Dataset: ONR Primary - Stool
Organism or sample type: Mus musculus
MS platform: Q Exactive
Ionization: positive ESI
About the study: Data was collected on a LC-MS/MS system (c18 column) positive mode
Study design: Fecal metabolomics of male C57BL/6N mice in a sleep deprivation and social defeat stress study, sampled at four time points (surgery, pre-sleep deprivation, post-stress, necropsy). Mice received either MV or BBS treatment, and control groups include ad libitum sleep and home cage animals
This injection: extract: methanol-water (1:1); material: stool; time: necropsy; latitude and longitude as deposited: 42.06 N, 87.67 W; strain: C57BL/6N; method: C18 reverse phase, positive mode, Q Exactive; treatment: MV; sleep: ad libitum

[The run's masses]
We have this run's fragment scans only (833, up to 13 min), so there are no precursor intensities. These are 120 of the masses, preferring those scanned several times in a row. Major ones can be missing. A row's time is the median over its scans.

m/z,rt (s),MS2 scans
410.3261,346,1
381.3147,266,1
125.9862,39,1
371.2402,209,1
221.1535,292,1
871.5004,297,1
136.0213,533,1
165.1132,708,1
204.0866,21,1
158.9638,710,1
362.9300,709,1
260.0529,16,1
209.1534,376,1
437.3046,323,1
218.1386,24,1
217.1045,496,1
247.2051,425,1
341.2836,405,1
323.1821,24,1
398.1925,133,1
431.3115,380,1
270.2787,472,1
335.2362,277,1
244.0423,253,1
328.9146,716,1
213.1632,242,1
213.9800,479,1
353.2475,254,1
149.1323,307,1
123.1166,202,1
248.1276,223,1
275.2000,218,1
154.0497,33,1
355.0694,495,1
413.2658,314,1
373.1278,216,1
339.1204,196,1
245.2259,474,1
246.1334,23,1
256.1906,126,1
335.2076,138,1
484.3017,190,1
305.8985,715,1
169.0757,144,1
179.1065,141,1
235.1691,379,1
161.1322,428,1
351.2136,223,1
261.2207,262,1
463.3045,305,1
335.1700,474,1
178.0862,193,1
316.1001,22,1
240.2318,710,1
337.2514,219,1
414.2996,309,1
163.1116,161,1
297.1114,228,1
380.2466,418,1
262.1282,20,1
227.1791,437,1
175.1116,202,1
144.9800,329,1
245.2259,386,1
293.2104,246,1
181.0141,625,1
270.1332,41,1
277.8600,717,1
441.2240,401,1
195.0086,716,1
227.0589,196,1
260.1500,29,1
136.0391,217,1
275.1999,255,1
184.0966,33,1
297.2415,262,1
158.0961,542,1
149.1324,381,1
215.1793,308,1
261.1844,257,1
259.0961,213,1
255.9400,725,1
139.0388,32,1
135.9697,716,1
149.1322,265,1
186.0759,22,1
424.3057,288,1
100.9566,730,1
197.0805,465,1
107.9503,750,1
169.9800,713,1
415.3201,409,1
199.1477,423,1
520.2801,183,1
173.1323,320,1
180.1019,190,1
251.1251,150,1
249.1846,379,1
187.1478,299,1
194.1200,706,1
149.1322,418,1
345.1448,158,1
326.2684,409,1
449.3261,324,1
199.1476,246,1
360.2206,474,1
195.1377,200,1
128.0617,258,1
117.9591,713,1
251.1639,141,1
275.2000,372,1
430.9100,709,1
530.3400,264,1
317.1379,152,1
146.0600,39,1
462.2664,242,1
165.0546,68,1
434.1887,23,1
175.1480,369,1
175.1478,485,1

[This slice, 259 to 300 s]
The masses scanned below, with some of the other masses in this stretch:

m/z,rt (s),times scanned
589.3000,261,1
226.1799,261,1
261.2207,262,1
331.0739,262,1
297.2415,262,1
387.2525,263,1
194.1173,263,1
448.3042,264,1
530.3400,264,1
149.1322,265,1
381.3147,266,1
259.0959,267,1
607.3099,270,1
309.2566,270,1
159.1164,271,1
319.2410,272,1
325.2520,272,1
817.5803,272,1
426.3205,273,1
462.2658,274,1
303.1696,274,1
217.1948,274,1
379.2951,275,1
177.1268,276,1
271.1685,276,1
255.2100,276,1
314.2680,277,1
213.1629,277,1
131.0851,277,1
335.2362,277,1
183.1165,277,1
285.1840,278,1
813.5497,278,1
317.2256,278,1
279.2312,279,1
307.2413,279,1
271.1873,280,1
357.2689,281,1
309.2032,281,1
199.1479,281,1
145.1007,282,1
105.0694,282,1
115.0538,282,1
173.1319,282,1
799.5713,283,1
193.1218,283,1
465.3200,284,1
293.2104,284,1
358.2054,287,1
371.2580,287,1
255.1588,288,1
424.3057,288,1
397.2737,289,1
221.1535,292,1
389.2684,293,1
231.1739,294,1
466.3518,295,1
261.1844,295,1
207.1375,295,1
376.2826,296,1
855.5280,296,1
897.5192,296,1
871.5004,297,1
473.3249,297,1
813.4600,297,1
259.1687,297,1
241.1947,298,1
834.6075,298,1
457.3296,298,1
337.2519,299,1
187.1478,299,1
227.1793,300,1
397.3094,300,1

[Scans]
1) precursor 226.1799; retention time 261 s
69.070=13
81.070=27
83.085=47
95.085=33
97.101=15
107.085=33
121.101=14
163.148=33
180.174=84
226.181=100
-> Ion formula C13H24NO2+; adduct and structure open. (p = 1.00).
Peak formulas, by exact mass:
  69.070: C5H9+
  81.070: C6H9+
  83.085: C6H11+
  95.085: C7H11+
  97.101: C7H13+
  107.085: C8H11+
  121.101: C9H13+
  163.148: C12H19+ (loss of CH5NO2)
  180.174: C12H22N+ (loss of CH2O2)
  226.181: C13H24NO2+ (precursor)

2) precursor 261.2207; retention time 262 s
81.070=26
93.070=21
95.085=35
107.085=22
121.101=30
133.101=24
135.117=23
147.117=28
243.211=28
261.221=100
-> Ion formula C18H29O+; adduct and structure open. (p = 1.00).
Peak formulas, by exact mass:
  81.070: C6H9+
  93.070: C7H9+
  95.085: C7H11+
  107.085: C8H11+
  121.101: C9H13+
  133.101: C10H13+
  135.117: C10H15+
  147.117: C11H15+
  243.211: C18H27+ (loss of H2O)
  261.221: C18H29O+ (precursor)

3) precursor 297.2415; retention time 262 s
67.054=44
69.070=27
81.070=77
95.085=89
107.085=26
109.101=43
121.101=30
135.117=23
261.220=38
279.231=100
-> Ion formula C18H33O3+; adduct and structure open. (p = 1.00).
Peak formulas, by exact mass:
  67.054: C5H7+
  69.070: C5H9+
  81.070: C6H9+
  95.085: C7H11+
  107.085: C8H11+
  109.101: C8H13+
  121.101: C9H13+
  135.117: C10H15+
  279.231: C18H31O2+ (loss of H2O)

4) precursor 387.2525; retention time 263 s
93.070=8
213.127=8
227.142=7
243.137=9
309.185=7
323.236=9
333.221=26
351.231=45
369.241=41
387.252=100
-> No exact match. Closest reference: 3alpha,6beta,7beta,12alpha-Tetrahydroxy-5beta-cholan-24-oic Acid, CC(CCC(=O)O)C1CCC2C3C(O)C(O)C4CC(O)CCC4(C)C3CC(O)C12C ([M+H-2H2O]+ 389.2686), shifted by -2.0157 (-H2). That gives C24H35O4+. Treat the relationship as a lead only.
Peak formulas, by exact mass:
  93.070: C7H9+
  213.127: C15H17O+
  227.142: C16H19O+
  243.137: C16H19O2+
  309.185: C21H25O2+
  323.236: C23H31O+ (loss of CH2O2 + H2O)
  333.221: C24H29O+ (loss of 3 H2O)
  351.231: C24H31O2+ (loss of 2 H2O)
  369.241: C24H33O3+ (loss of H2O)
  387.252: C24H35O4+ (precursor)

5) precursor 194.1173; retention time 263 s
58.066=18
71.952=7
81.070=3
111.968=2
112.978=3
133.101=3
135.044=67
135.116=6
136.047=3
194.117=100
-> Ion formula C11H16NO2+; adduct and structure open. (p = 1.00).
Peak formulas, by exact mass:
  58.066: C3H8N+
  81.070: C6H9+
  133.101: C10H13+ (loss of CH3NO2)
  135.044: C8H7O2+ (loss of C3H9N)
  135.116: C10H15+ (loss of CHNO2)
  194.117: C11H16NO2+ (precursor)

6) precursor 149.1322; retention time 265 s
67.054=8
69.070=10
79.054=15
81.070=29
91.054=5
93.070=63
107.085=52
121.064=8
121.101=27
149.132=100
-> Ion formula C11H17+; adduct and structure open. (p = 1.00).
Peak formulas, by exact mass:
  67.054: C5H7+ (loss of C6H10)
  69.070: C5H9+ (loss of C6H8)
  79.054: C6H7+ (loss of C5H10)
  81.070: C6H9+ (loss of C5H8)
  91.054: C7H7+ (loss of C4H10)
  93.070: C7H9+ (loss of C4H8)
  107.085: C8H11+ (loss of C3H6)
  121.101: C9H13+ (loss of C2H4)
  149.132: C11H17+ (precursor)

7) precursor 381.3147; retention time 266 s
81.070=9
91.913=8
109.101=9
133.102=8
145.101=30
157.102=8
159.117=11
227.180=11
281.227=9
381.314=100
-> Ion formula C27H41O+; adduct and structure open. (p = 0.92).
Structure candidates, most likely first:
  Calcitriol, C=C1C(=CC=C2CCCC3(C)C2CCC3C(C)CCCC(C)(C)O)CC(O)CC1O as [M+H-2H2O]+: 22%
  Secalciferol, C=C1CCC(O)CC1=CC=C1CCCC2(C)C1CCC2C(C)CCC(O)C(C)(C)O as [M+H-2H2O]+: 14%
  C=C1C(=CC=C2CCCC3(C)C2CCC3C(C)(C)C=CC=O)CC(C)CC1C as [M+H]+: 11%
  CC(C=CC=C(C)C=CC1=C(C)CC(O)CC1(C)C)=CC=CC=C(C)C(C)C as [M+H]+: 9%
  C=C1C(=CC=C2CCCC3(C)C2CCC3C(C)C=CCC2CC2)CCCC1O as [M+H]+: 6%
  something else: 38%
Peak formulas, by exact mass:
  81.070: C6H9+
  109.101: C8H13+
  133.102: C10H13+
  145.101: C11H13+
  159.117: C12H15+
  227.180: C17H23+
  281.227: C21H29+
  381.314: C27H41O+ (precursor)

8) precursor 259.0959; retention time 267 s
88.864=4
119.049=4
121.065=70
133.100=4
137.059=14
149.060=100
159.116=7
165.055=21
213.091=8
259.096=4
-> Ion formula C15H15O4+; adduct and structure open. (p = 1.00). Class: Stilbenes.
Peak formulas, by exact mass:
  119.049: C8H7O+
  121.065: C8H9O+
  137.059: C8H9O2+
  149.060: C9H9O2+
  159.116: C12H15+ (loss of C3O4)
  165.055: C9H9O3+ (loss of C6H6O)
  213.091: C14H13O2+ (loss of CH2O2)
  259.096: C15H15O4+ (precursor)

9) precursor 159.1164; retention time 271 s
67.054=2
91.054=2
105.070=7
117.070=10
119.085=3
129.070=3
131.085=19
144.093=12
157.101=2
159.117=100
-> Ion formula C12H15+; adduct and structure open. (p = 1.00).
Peak formulas, by exact mass:
  67.054: C5H7+ (loss of C7H8)
  91.054: C7H7+ (loss of C5H8)
  105.070: C8H9+ (loss of C4H6)
  117.070: C9H9+ (loss of C3H6)
  119.085: C9H11+ (loss of C3H4)
  129.070: C10H9+ (loss of C2H6)
  131.085: C10H11+ (loss of C2H4)
  144.093: C11H12+•
  159.117: C12H15+ (precursor)

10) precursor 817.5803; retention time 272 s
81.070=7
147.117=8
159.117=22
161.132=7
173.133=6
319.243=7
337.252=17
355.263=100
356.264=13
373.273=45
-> Ion formula C48H81O10+; adduct and structure open. (p = 1.00). Class: Steroids and steroid derivatives.
Peak formulas, by exact mass:
  81.070: C6H9+
  147.117: C11H15+
  159.117: C12H15+
  161.132: C12H17+
  173.133: C13H17+
  319.243: C24H31+
  337.252: C24H33O+
  355.263: C24H35O2+
  373.273: C24H37O3+

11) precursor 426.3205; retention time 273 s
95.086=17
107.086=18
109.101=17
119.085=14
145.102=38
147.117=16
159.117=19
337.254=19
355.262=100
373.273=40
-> Tentative: cholic acid (C24H40O5, [M+NH4]+), CC(CCC(=O)O)C1CCC2C3C(O)CC4CC(O)CCC4(C)C3CC(O)C12C, or a close isomer. Class: Steroids and steroid derivatives.
Peak formulas, by exact mass:
  95.086: C7H11+
  107.086: C8H11+
  109.101: C8H13+
  119.085: C9H11+
  145.102: C11H13+
  147.117: C11H15+
  159.117: C12H15+
  355.262: C24H35O2+
  373.273: C24H37O3+ (loss of 2 H2O + NH3)

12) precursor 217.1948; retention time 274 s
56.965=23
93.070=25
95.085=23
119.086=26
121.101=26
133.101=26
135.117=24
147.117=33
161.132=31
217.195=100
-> Ion formula C16H25+; adduct and structure open. (p = 1.00).
Peak formulas, by exact mass:
  93.070: C7H9+
  95.085: C7H11+
  119.086: C9H11+ (loss of C7H14)
  121.101: C9H13+ (loss of C7H12)
  133.101: C10H13+ (loss of C6H12)
  135.117: C10H15+ (loss of C6H10)
  147.117: C11H15+ (loss of C5H10)
  161.132: C12H17+ (loss of C4H8)
  217.195: C16H25+ (precursor)

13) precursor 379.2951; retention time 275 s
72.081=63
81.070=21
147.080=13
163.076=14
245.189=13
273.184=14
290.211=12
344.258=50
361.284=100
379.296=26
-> Likely formula C22H38N2O3 ([M+H]+, ion C22H39N2O3+). (p = 0.89).
Peak formulas, by exact mass:
  72.081: C4H10N+
  81.070: C6H9+
  147.080: C10H11O+
  163.076: C10H11O2+
  245.189: C17H25O+
  290.211: C18H28NO2+ (loss of C4H11NO)
  344.258: C22H34NO2+ (loss of H2O + NH3)
  361.284: C22H37N2O2+ (loss of H2O)
  379.296: C22H39N2O3+ (precursor)

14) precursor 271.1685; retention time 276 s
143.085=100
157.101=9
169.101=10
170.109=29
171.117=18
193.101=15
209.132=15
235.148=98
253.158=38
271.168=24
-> Ion formula C18H23O2+; adduct and structure open. (p = 0.99).
Peak formulas, by exact mass:
  143.085: C11H11+
  157.101: C12H13+
  169.101: C13H13+
  170.109: C13H14+•
  171.117: C13H15+
  193.101: C15H13+
  209.132: C16H17+ (loss of C2H6O2)
  235.148: C18H19+ (loss of 2 H2O)
  253.158: C18H21O+ (loss of H2O)
  271.168: C18H23O2+ (precursor)

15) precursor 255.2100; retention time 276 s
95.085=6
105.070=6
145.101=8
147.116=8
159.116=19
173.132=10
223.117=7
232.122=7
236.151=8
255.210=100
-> Ion formula C19H27+; adduct and structure open. (p = 1.00).
Structure candidates for C19H30O2 [M+H-2H2O]+, most likely first:
  Androsterone, CC12CCC3C(CCC4CC(O)CCC43C)C1CCC2=O: 12%
  CC12C=CCC1C1C(O)CC3CC(O)CCC3(C)C1CC2: 6%
  something else: 82%
Peak formulas, by exact mass:
  95.085: C7H11+
  105.070: C8H9+
  145.101: C11H13+
  147.116: C11H15+
  159.116: C12H15+ (loss of C7H12)
  173.132: C13H17+ (loss of C6H10)
  255.210: C19H27+ (precursor)

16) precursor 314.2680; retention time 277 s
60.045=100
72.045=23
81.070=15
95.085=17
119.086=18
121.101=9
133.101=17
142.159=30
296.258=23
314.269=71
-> Ion formula C18H36NO3+; adduct and structure open. (p = 1.00).
Peak formulas, by exact mass:
  60.045: C2H6NO+
  72.045: C3H6NO+
  81.070: C6H9+
  95.085: C7H11+
  119.086: C9H11+
  121.101: C9H13+
  133.101: C10H13+
  142.159: C9H20N+
  296.258: C18H34NO2+ (loss of H2O)
  314.269: C18H36NO3+ (precursor)

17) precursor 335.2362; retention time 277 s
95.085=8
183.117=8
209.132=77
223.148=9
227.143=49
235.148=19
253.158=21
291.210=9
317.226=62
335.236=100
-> Ion formula probably C24H31O+. (p = 0.85).
Peak formulas, by exact mass:
  95.085: C7H11+
  183.117: C14H15+
  209.132: C16H17+
  223.148: C17H19+
  227.143: C16H19O+
  235.148: C18H19+
  253.158: C18H21O+ (loss of C6H10)
  291.210: C22H27+ (loss of C2H4O)
  317.226: C24H29+ (loss of H2O)
  335.236: C24H31O+ (precursor)

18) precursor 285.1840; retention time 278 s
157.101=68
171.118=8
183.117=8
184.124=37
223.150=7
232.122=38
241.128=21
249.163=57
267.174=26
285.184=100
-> Ion formula C19H25O2+; adduct and structure open. (p = 0.97).
Peak formulas, by exact mass:
  157.101: C12H13+
  183.117: C14H15+
  184.124: C14H16+•
  249.163: C19H21+ (loss of 2 H2O)
  267.174: C19H23O+ (loss of H2O)
  285.184: C19H25O2+ (precursor)

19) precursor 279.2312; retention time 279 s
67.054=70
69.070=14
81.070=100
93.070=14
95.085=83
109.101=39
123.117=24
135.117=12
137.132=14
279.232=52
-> Ion formula C18H31O2+; adduct and structure open. (p = 1.00). Class: Fatty Acyls.
Peak formulas, by exact mass:
  67.054: C5H7+
  69.070: C5H9+
  81.070: C6H9+
  93.070: C7H9+
  95.085: C7H11+
  109.101: C8H13+
  123.117: C9H15+
  135.117: C10H15+
  137.132: C10H17+
  279.232: C18H31O2+ (precursor)

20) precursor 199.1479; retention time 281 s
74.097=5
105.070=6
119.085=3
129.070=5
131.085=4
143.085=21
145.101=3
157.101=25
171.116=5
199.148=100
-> Ion formula C15H19+; adduct and structure open. (p = 1.00).
Peak formulas, by exact mass:
  105.070: C8H9+ (loss of C7H10)
  119.085: C9H11+ (loss of C6H8)
  129.070: C10H9+ (loss of C5H10)
  131.085: C10H11+ (loss of C5H8)
  143.085: C11H11+ (loss of C4H8)
  145.101: C11H13+ (loss of C4H6)
  157.101: C12H13+ (loss of C3H6)
  171.116: C13H15+ (loss of C2H4)
  199.148: C15H19+ (precursor)

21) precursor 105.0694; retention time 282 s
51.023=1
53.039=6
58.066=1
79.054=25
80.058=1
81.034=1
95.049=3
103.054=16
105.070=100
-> Ion formula C8H9+; adduct and structure open. Possibly formed in the source. (p = 1.00).
Peak formulas, by exact mass:
  53.039: C4H5+ (loss of C4H4)
  79.054: C6H7+ (loss of C2H2)
  105.070: C8H9+ (precursor)

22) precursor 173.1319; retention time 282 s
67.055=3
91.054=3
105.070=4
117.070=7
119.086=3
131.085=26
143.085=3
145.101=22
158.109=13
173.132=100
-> Ion formula C13H17+; adduct and structure open. (p = 1.00).
Peak formulas, by exact mass:
  67.055: C5H7+
  91.054: C7H7+ (loss of C6H10)
  105.070: C8H9+ (loss of C5H8)
  117.070: C9H9+ (loss of C4H8)
  119.086: C9H11+ (loss of C4H6)
  131.085: C10H11+ (loss of C3H6)
  143.085: C11H11+ (loss of C2H6)
  145.101: C11H13+ (loss of C2H4)
  158.109: C12H14+•
  173.132: C13H17+ (precursor)

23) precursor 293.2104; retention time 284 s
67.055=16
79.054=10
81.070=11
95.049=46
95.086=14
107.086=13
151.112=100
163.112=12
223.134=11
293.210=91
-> Ion formula C18H29O3+; adduct and structure open. (p = 1.00).
Peak formulas, by exact mass:
  67.055: C5H7+
  79.054: C6H7+
  81.070: C6H9+
  95.049: C6H7O+
  95.086: C7H11+
  107.086: C8H11+
  151.112: C10H15O+
  163.112: C11H15O+
  293.210: C18H29O3+ (precursor)

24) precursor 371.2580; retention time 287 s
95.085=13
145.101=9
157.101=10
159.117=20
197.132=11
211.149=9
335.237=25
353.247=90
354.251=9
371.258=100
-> Ion formula C24H35O3+; adduct and structure open. (p = 1.00). Class: Steroids and steroid derivatives.
Peak formulas, by exact mass:
  95.085: C7H11+
  145.101: C11H13+
  157.101: C12H13+
  159.117: C12H15+
  197.132: C15H17+
  211.149: C16H19+
  335.237: C24H31O+ (loss of 2 H2O)
  353.247: C24H33O2+ (loss of H2O)
  371.258: C24H35O3+ (precursor)

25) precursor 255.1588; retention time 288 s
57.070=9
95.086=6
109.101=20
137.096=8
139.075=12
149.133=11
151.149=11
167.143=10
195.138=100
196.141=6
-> Likely formula C14H22O4 ([M+H]+, ion C14H23O4+). (p = 0.91).
Peak formulas, by exact mass:
  57.070: C4H9+
  95.086: C7H11+
  109.101: C8H13+
  137.096: C9H13O+
  139.075: C8H11O2+
  149.133: C11H17+
  151.149: C11H19+
  167.143: C11H19O+ (loss of C3H4O3)
  195.138: C12H19O2+ (loss of C2H4O2)

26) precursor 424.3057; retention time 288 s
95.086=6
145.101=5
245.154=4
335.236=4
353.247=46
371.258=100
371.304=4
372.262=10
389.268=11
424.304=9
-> Tentatively 3-Dehydrocholic acid, CC(CCC(=O)O)C1CCC2C3C(O)CC4CC(=O)CCC4(C)C3CC(O)C12C (C24H38O5, [M+NH4]+). (p = 0.65). Class: Steroids and steroid derivatives.
Structure candidates for C24H38O5 [M+NH4]+, most likely first:
  3-Dehydrocholic acid, CC(CCC(=O)O)C1CCC2C3C(O)CC4CC(=O)CCC4(C)C3CC(O)C12C: 65%
  something else: 35%
Peak formulas, by exact mass:
  95.086: C7H11+
  145.101: C11H13+
  335.236: C24H31O+
  353.247: C24H33O2+
  371.258: C24H35O3+ (loss of 2 H2O + NH3)
  389.268: C24H37O4+ (loss of H2O + NH3)
  424.304: C24H42NO5+ (precursor)

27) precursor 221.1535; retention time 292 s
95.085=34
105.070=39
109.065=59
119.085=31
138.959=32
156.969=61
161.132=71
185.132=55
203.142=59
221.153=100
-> Ion formula C14H21O2+; adduct and structure open. (p = 0.99).
Peak formulas, by exact mass:
  95.085: C7H11+
  105.070: C8H9+
  109.065: C7H9O+
  119.085: C9H11+
  161.132: C12H17+ (loss of C2H4O2)
  185.132: C14H17+ (loss of 2 H2O)
  203.142: C14H19O+ (loss of H2O)
  221.153: C14H21O2+ (precursor)

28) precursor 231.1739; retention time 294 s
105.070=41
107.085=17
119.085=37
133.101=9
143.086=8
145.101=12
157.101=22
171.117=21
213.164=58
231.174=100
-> Ion formula C16H23O+; adduct and structure open. (p = 1.00).
Peak formulas, by exact mass:
  105.070: C8H9+
  107.085: C8H11+
  119.085: C9H11+
  133.101: C10H13+ (loss of C6H10O)
  143.086: C11H11+ (loss of C5H12O)
  145.101: C11H13+ (loss of C5H10O)
  157.101: C12H13+ (loss of C4H10O)
  171.117: C13H15+ (loss of C3H8O)
  213.164: C16H21+ (loss of H2O)
  231.174: C16H23O+ (precursor)

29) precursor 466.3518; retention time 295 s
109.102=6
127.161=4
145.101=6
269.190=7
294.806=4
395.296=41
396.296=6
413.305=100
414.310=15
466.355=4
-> Likely formula C27H44O5 ([M+NH4]+, ion C27H48NO5+). (p = 0.93). Class: Steroids and steroid derivatives.
Structure candidates for C27H44O5 [M+NH4]+, most likely first:
  7beta,12alpha-Dihydroxy-3-oxo-5beta-cholestan-26-oic acid, CC(CCCC(C)C1CCC2C3C(O)CC4CC(=O)CCC4(C)C3CC(O)C12C)C(=O)O: 14%
  something else: 86%
Peak formulas, by exact mass:
  109.102: C8H13+
  145.101: C11H13+
  395.296: C27H39O2+
  413.305: C27H41O3+ (loss of 2 H2O + NH3)
  466.355: C27H48NO5+ (precursor)

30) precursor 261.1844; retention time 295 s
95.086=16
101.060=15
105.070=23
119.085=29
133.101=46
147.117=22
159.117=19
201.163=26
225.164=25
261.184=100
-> Ion formula C17H25O2+; adduct and structure open. (p = 1.00).
Peak formulas, by exact mass:
  95.086: C7H11+
  101.060: C5H9O2+
  105.070: C8H9+
  119.085: C9H11+
  133.101: C10H13+
  147.117: C11H15+
  159.117: C12H15+
  201.163: C15H21+ (loss of C2H4O2)
  225.164: C17H21+ (loss of 2 H2O)
  261.184: C17H25O2+ (precursor)

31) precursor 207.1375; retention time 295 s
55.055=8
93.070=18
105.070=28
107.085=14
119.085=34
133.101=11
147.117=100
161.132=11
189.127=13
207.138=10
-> Ion formula C13H19O2+; adduct and structure open. (p = 1.00).
Peak formulas, by exact mass:
  55.055: C4H7+
  93.070: C7H9+
  105.070: C8H9+
  107.085: C8H11+
  119.085: C9H11+ (loss of C4H8O2)
  133.101: C10H13+ (loss of C3H6O2)
  147.117: C11H15+ (loss of C2H4O2)
  161.132: C12H17+ (loss of CH2O2)
  189.127: C13H17O+ (loss of H2O)
  207.138: C13H19O2+ (precursor)

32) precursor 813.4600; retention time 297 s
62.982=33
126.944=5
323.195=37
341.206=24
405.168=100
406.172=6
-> Ion formula probably C42H69O15+. A better scan would help confirm this. (p = 0.68).
Peak formulas, by exact mass:
  405.168: C25H25O5+

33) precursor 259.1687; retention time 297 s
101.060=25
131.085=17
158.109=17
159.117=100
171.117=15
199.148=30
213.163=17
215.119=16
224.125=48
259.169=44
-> Ion formula C17H23O2+; adduct and structure open. (p = 0.99).
Peak formulas, by exact mass:
  101.060: C5H9O2+
  131.085: C10H11+
  158.109: C12H14+•
  159.117: C12H15+
  171.117: C13H15+ (loss of C4H8O2)
  199.148: C15H19+ (loss of C2H4O2)
  213.163: C16H21+ (loss of CH2O2)
  259.169: C17H23O2+ (precursor)

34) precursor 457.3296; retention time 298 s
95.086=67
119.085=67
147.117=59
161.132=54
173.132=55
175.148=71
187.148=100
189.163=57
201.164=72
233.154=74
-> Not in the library, but it fragments like Platanic acid (CC(=O)C1CCC2(C(=O)O)CCC3(C)C(CCC4C5(C)CCC(O)C(C)(C)C5CCC43C)C12) offset by -2.0157 = -H2. Formula C29H44O4, [M+H]+. Probably two fewer hydrogens (one more ring or double bond); the site is not known. The formula is firmer than the structure.
Peak formulas, by exact mass:
  95.086: C7H11+
  119.085: C9H11+
  147.117: C11H15+
  161.132: C12H17+
  173.132: C13H17+
  175.148: C13H19+
  187.148: C14H19+
  189.163: C14H21+
  201.164: C15H21+
  233.154: C15H21O2+

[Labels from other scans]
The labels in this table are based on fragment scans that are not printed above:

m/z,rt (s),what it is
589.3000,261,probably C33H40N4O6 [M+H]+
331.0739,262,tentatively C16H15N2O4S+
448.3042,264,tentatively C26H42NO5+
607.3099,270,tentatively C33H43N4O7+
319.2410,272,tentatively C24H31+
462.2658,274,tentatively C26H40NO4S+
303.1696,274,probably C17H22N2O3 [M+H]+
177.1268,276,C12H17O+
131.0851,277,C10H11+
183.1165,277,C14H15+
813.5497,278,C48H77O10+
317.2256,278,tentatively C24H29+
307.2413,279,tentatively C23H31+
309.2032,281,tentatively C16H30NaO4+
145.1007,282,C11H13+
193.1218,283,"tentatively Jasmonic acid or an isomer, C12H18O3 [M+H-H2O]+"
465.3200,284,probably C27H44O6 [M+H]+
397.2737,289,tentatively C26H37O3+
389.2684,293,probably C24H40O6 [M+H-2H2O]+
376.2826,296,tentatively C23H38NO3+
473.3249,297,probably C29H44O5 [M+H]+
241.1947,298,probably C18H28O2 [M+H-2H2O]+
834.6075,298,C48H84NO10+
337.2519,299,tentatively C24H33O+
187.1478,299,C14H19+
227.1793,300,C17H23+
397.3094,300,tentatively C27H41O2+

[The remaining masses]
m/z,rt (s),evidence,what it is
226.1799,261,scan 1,C13H24NO2+
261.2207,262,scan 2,C18H29O+
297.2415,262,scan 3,C18H33O3+
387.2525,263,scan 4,C24H35O4+
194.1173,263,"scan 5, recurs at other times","C11H16NO2+ (perhaps background, or a peak's tail)"
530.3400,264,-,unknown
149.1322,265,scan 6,C11H17+
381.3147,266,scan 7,C27H41O+
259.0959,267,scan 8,C15H15O4+
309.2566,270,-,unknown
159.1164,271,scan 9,C12H15+
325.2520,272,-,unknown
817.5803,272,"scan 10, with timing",probably [2M+H]+ of the molecule that gives 426.3205 (tentatively cholic acid or an isomer)
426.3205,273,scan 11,"tentatively cholic acid or an isomer, C24H40O5 [M+NH4]+"
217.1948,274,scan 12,C16H25+
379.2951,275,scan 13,probably C22H38N2O3 [M+H]+
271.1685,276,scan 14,C18H23O2+
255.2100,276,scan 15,C19H27+
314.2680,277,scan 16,C18H36NO3+
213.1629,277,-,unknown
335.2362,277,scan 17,tentatively C24H31O+
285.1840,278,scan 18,C19H25O2+
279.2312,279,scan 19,C18H31O2+
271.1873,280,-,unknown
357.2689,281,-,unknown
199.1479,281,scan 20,C15H19+
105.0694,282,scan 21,C8H9+
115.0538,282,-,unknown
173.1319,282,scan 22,C13H17+
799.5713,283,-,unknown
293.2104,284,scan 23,C18H29O3+
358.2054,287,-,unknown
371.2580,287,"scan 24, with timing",probably [M+H-2H2O]+ of the molecule that gives 424.3057 (tentatively 3-Dehydrocholic acid)
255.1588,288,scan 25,probably C14H22O4 [M+H]+
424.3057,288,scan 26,"tentatively 3-Dehydrocholic acid, C24H38O5 [M+NH4]+"
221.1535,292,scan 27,C14H21O2+
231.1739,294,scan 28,C16H23O+
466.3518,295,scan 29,probably C27H44O5 [M+NH4]+
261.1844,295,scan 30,C17H25O2+
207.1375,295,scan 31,C13H19O2+
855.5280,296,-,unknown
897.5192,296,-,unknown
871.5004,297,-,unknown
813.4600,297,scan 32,tentatively C42H69O15+
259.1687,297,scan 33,C17H23O2+
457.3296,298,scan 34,probably C29H44O4 [M+H]+

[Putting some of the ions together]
- At 273 s, 2 masses probably come from one molecule, tentatively cholic acid or an isomer (C24H40O5): 426.3205 [M+NH4]+ and 817.5803 [2M+H]+.
- At 288 s, 2 masses probably come from one molecule, tentatively 3-Dehydrocholic acid (C24H38O5): 424.3057 [M+NH4]+ and 371.2580 [M+H-2H2O]+.